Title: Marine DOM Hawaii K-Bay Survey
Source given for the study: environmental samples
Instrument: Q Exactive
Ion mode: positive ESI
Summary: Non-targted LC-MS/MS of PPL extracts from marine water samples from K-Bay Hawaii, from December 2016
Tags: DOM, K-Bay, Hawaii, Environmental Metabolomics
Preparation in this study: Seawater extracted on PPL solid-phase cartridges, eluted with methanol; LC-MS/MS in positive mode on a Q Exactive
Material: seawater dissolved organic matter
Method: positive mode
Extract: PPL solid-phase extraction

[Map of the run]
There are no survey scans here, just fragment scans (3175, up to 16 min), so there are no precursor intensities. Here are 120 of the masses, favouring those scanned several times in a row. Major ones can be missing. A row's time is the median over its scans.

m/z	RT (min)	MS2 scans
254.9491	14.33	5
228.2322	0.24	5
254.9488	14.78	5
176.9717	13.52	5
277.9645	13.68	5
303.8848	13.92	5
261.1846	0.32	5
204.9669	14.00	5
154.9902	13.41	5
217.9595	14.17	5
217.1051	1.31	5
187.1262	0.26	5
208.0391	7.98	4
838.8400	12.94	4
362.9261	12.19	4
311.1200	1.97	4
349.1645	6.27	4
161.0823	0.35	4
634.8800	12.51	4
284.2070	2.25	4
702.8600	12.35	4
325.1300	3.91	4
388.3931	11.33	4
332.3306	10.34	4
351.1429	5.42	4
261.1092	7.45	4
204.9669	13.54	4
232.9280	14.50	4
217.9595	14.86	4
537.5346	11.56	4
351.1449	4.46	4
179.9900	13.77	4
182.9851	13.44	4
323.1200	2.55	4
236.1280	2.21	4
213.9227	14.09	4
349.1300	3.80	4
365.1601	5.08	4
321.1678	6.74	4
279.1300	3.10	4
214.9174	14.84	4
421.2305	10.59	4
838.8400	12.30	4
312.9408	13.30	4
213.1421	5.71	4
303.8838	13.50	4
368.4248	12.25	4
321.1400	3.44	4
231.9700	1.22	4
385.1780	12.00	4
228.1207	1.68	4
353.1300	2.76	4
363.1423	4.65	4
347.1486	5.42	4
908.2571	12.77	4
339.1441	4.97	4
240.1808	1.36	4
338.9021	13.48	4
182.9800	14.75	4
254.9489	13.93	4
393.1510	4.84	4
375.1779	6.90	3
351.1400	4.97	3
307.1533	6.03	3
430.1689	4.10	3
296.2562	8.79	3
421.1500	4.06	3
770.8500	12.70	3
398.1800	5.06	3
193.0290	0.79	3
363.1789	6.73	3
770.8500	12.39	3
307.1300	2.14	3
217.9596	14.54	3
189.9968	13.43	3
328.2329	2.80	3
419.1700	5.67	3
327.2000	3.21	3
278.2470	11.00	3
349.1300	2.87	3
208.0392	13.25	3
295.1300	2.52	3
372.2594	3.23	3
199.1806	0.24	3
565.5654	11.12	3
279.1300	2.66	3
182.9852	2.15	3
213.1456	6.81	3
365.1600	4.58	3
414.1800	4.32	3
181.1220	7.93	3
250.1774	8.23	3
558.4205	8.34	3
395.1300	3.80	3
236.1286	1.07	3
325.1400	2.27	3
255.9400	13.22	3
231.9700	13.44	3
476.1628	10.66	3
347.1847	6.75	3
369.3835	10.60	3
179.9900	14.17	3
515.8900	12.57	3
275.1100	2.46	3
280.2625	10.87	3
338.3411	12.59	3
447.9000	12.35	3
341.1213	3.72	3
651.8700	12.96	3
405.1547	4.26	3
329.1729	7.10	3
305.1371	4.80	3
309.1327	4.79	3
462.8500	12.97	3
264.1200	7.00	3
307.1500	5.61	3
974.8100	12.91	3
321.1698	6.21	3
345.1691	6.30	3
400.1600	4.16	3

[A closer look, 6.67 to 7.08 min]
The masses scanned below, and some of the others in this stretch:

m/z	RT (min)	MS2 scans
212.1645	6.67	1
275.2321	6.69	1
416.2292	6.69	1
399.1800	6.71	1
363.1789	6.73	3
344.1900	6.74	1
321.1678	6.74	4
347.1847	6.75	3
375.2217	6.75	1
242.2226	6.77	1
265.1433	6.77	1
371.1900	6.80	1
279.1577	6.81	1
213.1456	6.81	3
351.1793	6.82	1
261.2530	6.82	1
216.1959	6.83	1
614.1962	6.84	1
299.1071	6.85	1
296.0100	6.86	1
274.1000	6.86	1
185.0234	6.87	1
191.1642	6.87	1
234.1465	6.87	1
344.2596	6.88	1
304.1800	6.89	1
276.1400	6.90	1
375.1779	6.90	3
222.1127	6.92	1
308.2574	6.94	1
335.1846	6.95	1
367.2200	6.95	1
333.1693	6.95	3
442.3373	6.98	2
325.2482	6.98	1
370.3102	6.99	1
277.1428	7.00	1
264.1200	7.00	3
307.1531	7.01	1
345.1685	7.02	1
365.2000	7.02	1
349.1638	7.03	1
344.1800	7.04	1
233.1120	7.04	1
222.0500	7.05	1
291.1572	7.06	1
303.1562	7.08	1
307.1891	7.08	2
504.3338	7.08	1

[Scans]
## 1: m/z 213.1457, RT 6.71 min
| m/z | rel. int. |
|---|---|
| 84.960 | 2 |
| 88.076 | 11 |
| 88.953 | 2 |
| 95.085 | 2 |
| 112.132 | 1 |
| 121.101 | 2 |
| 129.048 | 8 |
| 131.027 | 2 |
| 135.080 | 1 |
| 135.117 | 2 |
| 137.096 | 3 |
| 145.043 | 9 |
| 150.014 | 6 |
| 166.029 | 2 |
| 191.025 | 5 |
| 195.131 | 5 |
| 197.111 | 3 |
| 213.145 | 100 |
The ion is C10H22NaO3+. Another ion of the same compound would help confirm this.

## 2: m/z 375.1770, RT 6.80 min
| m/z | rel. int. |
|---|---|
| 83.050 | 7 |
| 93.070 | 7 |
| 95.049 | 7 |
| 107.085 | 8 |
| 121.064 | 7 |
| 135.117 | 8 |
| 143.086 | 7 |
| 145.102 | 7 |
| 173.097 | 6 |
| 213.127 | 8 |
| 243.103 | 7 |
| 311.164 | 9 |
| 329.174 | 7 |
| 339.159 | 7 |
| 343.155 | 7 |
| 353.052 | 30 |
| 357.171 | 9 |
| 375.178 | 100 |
Neutral losses: CH2O2 to 329.174. Small ions: 143.086 C11H11+, 135.117 C10H15+, 107.085 C8H11+, 93.070 C7H9+, 83.050 C5H7O+. No confident formula. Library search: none.

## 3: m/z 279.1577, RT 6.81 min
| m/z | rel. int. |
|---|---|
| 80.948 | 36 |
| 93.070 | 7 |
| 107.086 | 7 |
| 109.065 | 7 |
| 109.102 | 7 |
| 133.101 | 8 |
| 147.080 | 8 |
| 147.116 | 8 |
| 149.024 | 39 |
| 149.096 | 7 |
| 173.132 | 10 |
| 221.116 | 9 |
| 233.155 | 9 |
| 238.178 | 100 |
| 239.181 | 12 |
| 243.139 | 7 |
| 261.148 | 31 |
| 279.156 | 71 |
Neutral losses: H2O to 261.148. Small ions: 173.132 C13H17+, 147.116 C11H15+, 133.101 C10H13+, 109.102 C8H13+, 107.086 C8H11+, 93.070 C7H9+. No confident formula. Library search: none.

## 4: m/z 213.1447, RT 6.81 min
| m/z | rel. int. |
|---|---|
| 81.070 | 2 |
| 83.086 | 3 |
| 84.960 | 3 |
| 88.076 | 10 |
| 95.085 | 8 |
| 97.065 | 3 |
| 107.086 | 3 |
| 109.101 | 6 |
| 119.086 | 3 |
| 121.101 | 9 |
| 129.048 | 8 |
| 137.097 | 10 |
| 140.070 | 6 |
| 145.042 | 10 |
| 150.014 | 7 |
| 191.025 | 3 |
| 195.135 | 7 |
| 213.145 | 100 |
Tentative composition C10H22NaO3+. Another ion of the same compound would help confirm this.

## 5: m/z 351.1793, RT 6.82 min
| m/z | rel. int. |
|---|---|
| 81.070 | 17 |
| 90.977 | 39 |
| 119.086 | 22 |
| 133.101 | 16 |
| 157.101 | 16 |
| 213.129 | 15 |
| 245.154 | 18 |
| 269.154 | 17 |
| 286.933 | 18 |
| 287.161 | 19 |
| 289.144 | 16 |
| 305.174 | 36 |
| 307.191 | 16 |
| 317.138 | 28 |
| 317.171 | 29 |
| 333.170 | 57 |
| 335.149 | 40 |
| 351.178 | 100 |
Tentative composition C19H27O6+. (p = 0.85).
Peak formulas, by exact mass: 81.070: C6H9+; 119.086: C9H11+; 133.101: C10H13+; 157.101: C12H13+; 245.154: C16H21O2+; 269.154: C18H21O2+; 289.144: C17H21O4+ (C2H6O2 lost); 305.174: C18H25O4+ (CH2O2 lost); 307.191: C18H27O4+ (CO2 lost); 317.138: C18H21O5+; 333.170: C19H25O5+ (H2O lost); 335.149: C18H23O6+ (CH4 lost); 351.178: precursor

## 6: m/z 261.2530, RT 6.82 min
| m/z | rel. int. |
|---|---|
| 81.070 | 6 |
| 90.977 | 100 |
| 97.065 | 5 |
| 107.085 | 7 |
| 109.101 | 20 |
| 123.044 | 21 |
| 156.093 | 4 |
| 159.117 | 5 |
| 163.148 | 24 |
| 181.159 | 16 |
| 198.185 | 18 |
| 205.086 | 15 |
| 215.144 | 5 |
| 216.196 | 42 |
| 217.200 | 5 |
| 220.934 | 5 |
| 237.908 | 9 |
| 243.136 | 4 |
Neutral losses: C2H7N to 216.196. No confident formula. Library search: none.

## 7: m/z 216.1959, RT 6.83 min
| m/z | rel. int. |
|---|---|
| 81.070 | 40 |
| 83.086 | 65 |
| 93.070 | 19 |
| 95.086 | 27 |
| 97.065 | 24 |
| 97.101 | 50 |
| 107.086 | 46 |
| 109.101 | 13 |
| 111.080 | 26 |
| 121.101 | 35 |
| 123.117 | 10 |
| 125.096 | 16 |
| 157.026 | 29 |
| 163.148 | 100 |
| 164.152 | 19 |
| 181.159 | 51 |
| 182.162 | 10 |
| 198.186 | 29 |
The ion is C12H26NO2+. (p = 1.00).
Peak formulas, by exact mass: 81.070: C6H9+; 83.086: C6H11+; 93.070: C7H9+; 95.086: C7H11+; 97.065: C6H9O+; 97.101: C7H13+; 107.086: C8H11+; 109.101: C8H13+; 111.080: C7H11O+; 121.101: C9H13+; 123.117: C9H15+; 163.148: C12H19+ (2 H2O + NH3 lost); 181.159: C12H21O+ (H2O + NH3 lost); 198.186: C12H24NO+ (H2O lost)

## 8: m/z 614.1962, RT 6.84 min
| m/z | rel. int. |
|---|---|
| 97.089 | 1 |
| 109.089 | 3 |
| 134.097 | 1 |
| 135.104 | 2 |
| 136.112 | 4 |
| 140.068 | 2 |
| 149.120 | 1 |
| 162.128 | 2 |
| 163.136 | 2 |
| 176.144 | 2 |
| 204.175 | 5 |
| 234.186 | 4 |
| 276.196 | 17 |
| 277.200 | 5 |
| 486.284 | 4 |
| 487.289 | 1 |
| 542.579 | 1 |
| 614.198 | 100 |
Small ions: 162.128 C11H16N+, 136.112 C9H14N+, 134.097 C9H12N+. No confident formula. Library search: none.

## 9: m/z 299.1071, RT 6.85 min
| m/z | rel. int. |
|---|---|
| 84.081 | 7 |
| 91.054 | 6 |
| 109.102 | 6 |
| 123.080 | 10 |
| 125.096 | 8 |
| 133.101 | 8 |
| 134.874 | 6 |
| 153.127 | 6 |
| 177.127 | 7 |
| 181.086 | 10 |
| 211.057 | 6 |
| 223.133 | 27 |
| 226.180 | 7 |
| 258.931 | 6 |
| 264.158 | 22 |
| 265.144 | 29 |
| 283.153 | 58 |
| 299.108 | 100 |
Small ions: 133.101 C10H13+, 109.102 C8H13+, 91.054 C7H7+, 84.081 C5H10N+. No confident formula. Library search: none.

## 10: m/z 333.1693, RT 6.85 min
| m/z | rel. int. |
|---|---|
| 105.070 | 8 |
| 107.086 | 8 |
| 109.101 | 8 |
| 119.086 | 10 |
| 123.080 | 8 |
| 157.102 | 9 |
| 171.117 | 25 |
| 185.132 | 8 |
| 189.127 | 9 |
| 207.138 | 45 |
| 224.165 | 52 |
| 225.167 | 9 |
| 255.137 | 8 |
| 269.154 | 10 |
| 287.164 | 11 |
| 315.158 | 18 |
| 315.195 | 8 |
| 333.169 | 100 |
C19H25O5+; most likely C19H24O5 as [M+H]+. No structure assigned. (p = 0.84).
Structure candidates for C19H24O5 [M+H]+, most likely first: 31% Gibberellin A4, C=C1CC23CC1CCC2C12CCC(O)C(C)(C(=O)O1)C2C3C(=O)O; 11% Nagilactone g, CC(C)C1OC(=O)C=C2C3(C)CCCC4(C)C(=O)OC(C43)C3OC213; 7% CC(C)C1OC(=O)C=C2C1=CC1OC(=O)C3(C)CCC(O)C2(C)C13; 3% CC12CCCC3(COC1=O)C2C(C(=O)O)C12CC(=O)C(CCC13)C2; 48% none of these
Peak formulas, by exact mass: 105.070: C8H9+; 107.086: C8H11+; 109.101: C8H13+; 119.086: C9H11+; 123.080: C8H11O+; 157.102: C12H13+; 171.117: C13H15+; 185.132: C14H17+; 189.127: C13H17O+; 207.138: C13H19O2+; 255.137: C17H19O2+ (C2H6O3 lost); 269.154: C18H21O2+ (CH2O2 + H2O lost); 287.164: C18H23O3+ (CH2O2 lost); 315.158: C19H23O4+ (H2O lost); 333.169: precursor

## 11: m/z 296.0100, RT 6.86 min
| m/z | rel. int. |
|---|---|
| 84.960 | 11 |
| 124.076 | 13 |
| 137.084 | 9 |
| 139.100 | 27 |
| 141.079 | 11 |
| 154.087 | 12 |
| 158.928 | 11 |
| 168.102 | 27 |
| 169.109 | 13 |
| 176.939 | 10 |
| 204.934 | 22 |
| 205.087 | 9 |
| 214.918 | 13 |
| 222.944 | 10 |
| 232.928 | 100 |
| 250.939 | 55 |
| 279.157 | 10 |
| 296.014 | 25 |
C10H13BrF2NO2+ fits the precursor's mass; [M+H]+ of C10H12BrF2NO2. Structure not assigned.
Peak formulas, by exact mass: 124.076: C7H10NO+; 154.087: C8H12NO2+; 204.934: C6H2BrF2N+•; 222.944: C6H4BrF2NO+•

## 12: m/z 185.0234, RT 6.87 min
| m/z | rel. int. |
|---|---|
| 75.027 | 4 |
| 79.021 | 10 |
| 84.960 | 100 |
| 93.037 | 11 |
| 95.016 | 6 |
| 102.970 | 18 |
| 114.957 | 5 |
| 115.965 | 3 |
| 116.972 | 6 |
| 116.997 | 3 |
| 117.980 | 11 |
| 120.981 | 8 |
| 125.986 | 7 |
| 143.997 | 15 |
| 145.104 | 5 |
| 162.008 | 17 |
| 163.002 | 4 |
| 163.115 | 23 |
Probably not a sample metabolite as such: calcium adduct ion, CaC5H9N2O3+. This scan alone may not settle the call. (p = 0.91)

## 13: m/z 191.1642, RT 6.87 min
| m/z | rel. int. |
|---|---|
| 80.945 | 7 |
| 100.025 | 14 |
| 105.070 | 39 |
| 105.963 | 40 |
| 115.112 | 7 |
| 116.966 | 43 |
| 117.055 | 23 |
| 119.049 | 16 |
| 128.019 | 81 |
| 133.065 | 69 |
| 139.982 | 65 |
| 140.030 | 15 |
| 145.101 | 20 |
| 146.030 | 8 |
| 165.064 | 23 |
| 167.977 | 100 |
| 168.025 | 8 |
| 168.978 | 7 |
Tentative composition C10H23O3+. This scan alone may not settle the call. Some main peaks are unassigned, so the spectrum may be mixed.

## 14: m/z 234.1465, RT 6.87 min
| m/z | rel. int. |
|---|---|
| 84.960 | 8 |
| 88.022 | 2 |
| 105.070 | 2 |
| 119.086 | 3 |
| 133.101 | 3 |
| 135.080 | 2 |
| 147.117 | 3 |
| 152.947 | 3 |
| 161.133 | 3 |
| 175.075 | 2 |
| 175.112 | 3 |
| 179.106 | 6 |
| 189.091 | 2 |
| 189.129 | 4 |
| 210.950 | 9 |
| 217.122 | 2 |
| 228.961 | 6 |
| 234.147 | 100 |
Tentative composition C12H21NNaO2+. Another ion of the same compound would help confirm this.

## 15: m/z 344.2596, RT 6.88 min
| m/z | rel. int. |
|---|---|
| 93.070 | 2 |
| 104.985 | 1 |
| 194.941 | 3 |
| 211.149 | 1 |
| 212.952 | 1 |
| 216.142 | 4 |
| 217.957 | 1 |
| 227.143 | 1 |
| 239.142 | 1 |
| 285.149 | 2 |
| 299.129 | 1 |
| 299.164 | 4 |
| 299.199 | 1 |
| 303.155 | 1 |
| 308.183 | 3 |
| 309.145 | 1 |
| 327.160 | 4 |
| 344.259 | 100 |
Tentative composition C22H34NO2+. The call may need more than this one scan.

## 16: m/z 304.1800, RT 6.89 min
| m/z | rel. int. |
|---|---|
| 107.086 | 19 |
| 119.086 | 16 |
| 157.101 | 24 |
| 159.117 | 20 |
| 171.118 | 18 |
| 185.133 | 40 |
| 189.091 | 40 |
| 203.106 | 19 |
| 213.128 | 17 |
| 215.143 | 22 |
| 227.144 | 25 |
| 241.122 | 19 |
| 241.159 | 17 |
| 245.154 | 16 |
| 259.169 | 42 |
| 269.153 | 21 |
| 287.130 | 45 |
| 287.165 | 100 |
Small ions: 171.118 C13H15+, 159.117 C12H15+, 157.101 C12H13+, 119.086 C9H11+, 107.086 C8H11+. No confident formula. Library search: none.

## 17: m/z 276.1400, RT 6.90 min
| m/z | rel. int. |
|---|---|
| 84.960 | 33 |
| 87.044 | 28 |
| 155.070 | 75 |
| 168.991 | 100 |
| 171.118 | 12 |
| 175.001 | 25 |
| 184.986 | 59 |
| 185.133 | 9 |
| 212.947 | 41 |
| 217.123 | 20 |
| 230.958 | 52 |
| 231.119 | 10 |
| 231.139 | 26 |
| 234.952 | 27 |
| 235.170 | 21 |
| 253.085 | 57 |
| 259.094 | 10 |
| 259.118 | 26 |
Neutral losses: CH3NO to 231.119. No confident formula. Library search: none.

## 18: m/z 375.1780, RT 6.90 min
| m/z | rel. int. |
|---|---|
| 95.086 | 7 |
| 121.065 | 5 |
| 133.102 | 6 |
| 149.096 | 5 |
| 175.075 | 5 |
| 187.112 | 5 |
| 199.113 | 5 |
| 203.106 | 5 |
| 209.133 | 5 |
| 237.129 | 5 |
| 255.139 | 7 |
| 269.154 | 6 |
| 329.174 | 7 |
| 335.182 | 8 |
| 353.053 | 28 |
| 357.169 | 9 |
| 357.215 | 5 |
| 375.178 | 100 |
C21H27O6+; most likely C21H26O6 as [M+H]+. No structure assigned. This scan alone may not settle the call. (p = 0.76).
Peak formulas, by exact mass: 95.086: C7H11+; 121.065: C8H9O+; 133.102: C10H13+; 149.096: C10H13O+; 175.075: C11H11O2+; 187.112: C13H15O+; 203.106: C13H15O2+; 209.133: C16H17+; 237.129: C17H17O+; 255.139: C17H19O2+; 269.154: C18H21O2+; 329.174: C20H25O4+ (CH2O2 lost); 357.169: C21H25O5+ (H2O lost); 375.178: precursor

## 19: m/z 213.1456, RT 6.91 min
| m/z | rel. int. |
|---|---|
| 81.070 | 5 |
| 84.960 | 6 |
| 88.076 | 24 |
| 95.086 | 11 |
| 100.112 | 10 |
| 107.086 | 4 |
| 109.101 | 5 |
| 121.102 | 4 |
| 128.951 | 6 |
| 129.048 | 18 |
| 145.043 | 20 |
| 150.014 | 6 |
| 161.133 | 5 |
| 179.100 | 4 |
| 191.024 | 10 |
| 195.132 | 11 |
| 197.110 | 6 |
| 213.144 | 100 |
No confident formula. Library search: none.

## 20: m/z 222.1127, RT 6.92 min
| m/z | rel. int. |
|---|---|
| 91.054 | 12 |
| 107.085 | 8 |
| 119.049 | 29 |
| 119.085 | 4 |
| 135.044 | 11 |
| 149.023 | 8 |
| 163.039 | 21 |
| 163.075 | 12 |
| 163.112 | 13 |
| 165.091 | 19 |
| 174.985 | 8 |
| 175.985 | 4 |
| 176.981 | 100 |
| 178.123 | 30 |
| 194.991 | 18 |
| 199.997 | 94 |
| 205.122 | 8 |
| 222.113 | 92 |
Tentative composition C12H16NO3+.

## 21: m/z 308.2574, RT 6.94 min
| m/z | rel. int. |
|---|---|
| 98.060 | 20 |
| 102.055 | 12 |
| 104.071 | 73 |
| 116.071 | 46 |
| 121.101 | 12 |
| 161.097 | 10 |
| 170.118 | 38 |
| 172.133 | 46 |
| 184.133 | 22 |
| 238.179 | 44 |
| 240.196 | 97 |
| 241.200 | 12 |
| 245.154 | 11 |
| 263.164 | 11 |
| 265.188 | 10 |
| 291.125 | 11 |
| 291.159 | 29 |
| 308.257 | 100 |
Tentative composition C19H34NO2+. (p = 0.88).
Peak formulas, by exact mass: 98.060: C5H8NO+; 102.055: C4H8NO2+; 104.071: C4H10NO2+; 116.071: C5H10NO2+; 121.101: C9H13+; 161.097: C11H13O+; 170.118: C9H16NO2+; 172.133: C9H18NO2+; 184.133: C10H18NO2+; 238.179: C14H24NO2+ (C5H10 lost); 240.196: C14H26NO2+ (C5H8 lost); 308.257: precursor

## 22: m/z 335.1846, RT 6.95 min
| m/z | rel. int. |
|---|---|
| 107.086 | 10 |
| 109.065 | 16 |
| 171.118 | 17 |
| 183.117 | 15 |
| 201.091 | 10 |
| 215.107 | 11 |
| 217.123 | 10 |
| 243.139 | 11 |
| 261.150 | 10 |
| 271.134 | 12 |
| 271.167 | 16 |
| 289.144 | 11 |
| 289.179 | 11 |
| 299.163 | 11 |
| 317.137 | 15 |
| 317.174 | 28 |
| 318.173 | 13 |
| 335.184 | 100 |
The ion is C19H27O5+. (p = 0.97).
Peak formulas, by exact mass: 107.086: C8H11+; 109.065: C7H9O+; 171.118: C13H15+; 183.117: C14H15+; 201.091: C13H13O2+; 215.107: C14H15O2+; 217.123: C14H17O2+; 243.139: C16H19O2+ (C3H8O3 lost); 261.150: C16H21O3+ (C3H6O2 lost); 271.134: C17H19O3+; 289.144: C17H21O4+ (C2H6O lost); 289.179: C18H25O3+ (CH2O2 lost); 299.163: C19H23O3+ (2 H2O lost); 317.174: C19H25O4+ (H2O lost); 335.184: precursor

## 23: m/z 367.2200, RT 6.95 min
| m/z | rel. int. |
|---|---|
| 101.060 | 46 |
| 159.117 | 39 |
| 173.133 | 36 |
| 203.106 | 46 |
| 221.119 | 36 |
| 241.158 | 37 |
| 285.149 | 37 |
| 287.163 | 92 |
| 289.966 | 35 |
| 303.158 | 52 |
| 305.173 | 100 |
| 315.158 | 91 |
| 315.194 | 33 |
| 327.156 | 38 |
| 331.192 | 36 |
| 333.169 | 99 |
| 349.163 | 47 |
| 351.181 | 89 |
Small ions: 173.133 C13H17+, 159.117 C12H15+. No confident formula. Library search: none.

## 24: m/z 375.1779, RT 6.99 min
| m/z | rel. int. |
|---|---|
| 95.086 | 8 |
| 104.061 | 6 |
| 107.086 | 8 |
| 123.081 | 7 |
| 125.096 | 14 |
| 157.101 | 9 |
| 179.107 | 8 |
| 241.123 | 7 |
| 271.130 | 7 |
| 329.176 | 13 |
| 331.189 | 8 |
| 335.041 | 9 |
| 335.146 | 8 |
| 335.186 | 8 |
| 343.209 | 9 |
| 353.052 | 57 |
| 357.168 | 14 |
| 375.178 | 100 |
Tentative composition C19H28NaO6+. (p = 0.65).
Peak formulas, by exact mass: 95.086: C7H11+; 107.086: C8H11+; 123.081: C8H11O+; 125.096: C8H13O+; 157.101: C12H13+; 179.107: C11H15O2+; 241.123: C16H17O2+; 271.130: C15H20NaO3+; 331.189: C18H28NaO4+ (CO2 lost); 335.146: C16H24NaO6+ (C3H4 lost); 335.186: C19H27O5+ (HNaO lost); 357.168: C19H26NaO5+ (H2O lost); 375.178: precursor

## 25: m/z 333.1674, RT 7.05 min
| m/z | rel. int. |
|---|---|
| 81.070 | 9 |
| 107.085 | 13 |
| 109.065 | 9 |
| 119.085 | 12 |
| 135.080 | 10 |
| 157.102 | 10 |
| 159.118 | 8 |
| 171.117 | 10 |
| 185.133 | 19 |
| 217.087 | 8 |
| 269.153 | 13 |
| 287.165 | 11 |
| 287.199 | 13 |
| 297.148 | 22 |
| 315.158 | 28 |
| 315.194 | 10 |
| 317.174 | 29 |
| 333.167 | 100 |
Neutral losses: H2O to 315.158, 2 H2O to 297.148, CH2O2 + H2O to 269.153. Formula candidates: C19H25O5+ 0.85. If C19H25O5+: fragment formulas: 315.158 C19H23O4+, 297.148 C19H21O3+, 287.165 C18H23O3+, 269.153 C18H21O2+, 217.087 C13H13O3+, 185.133 C14H17+, 171.117 C13H15+, 159.118 C12H15+, 135.080 C9H11O+, 119.085 C9H11+, 109.065 C7H9O+, 107.085 C8H11+, 81.070 C6H9+. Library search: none.

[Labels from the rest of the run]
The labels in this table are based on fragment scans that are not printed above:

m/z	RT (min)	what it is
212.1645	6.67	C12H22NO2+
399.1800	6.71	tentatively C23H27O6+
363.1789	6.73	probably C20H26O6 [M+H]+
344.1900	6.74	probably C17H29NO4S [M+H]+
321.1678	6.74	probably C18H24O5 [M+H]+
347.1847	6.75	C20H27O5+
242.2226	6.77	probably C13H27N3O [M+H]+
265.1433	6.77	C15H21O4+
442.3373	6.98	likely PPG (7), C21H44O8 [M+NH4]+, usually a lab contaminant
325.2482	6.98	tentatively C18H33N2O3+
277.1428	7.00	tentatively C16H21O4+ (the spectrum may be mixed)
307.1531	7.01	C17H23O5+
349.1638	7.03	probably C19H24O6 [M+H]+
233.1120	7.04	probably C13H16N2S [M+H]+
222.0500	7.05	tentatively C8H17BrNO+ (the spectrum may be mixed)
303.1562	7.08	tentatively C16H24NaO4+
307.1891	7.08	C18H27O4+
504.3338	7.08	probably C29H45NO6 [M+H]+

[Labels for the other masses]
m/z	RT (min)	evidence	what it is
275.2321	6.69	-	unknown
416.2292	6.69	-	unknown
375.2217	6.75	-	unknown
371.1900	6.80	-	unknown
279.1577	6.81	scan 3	unknown
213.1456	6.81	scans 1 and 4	probably C10H22NaO3+
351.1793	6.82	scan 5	tentatively C19H27O6+
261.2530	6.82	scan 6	unknown
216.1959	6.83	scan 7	C12H26NO2+
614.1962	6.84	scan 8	unknown
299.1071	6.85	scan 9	unknown
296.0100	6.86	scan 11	probably C10H12BrF2NO2 [M+H]+
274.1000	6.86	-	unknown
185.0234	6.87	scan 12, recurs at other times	probably a calcium adduct ion (perhaps background, or a peak's tail)
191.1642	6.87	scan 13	tentatively C10H23O3+ (the spectrum may be mixed)
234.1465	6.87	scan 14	tentatively C12H21NNaO2+
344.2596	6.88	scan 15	tentatively C22H34NO2+
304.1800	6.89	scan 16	unknown
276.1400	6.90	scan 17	unknown
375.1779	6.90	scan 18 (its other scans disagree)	probably C21H26O6 [M+H]+
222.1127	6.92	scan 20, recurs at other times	tentatively C12H16NO3+ (perhaps background, or a peak's tail)
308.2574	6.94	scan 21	tentatively C19H34NO2+
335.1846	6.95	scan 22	C19H27O5+
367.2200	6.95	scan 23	unknown
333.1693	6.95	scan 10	probably C19H24O5 [M+H]+
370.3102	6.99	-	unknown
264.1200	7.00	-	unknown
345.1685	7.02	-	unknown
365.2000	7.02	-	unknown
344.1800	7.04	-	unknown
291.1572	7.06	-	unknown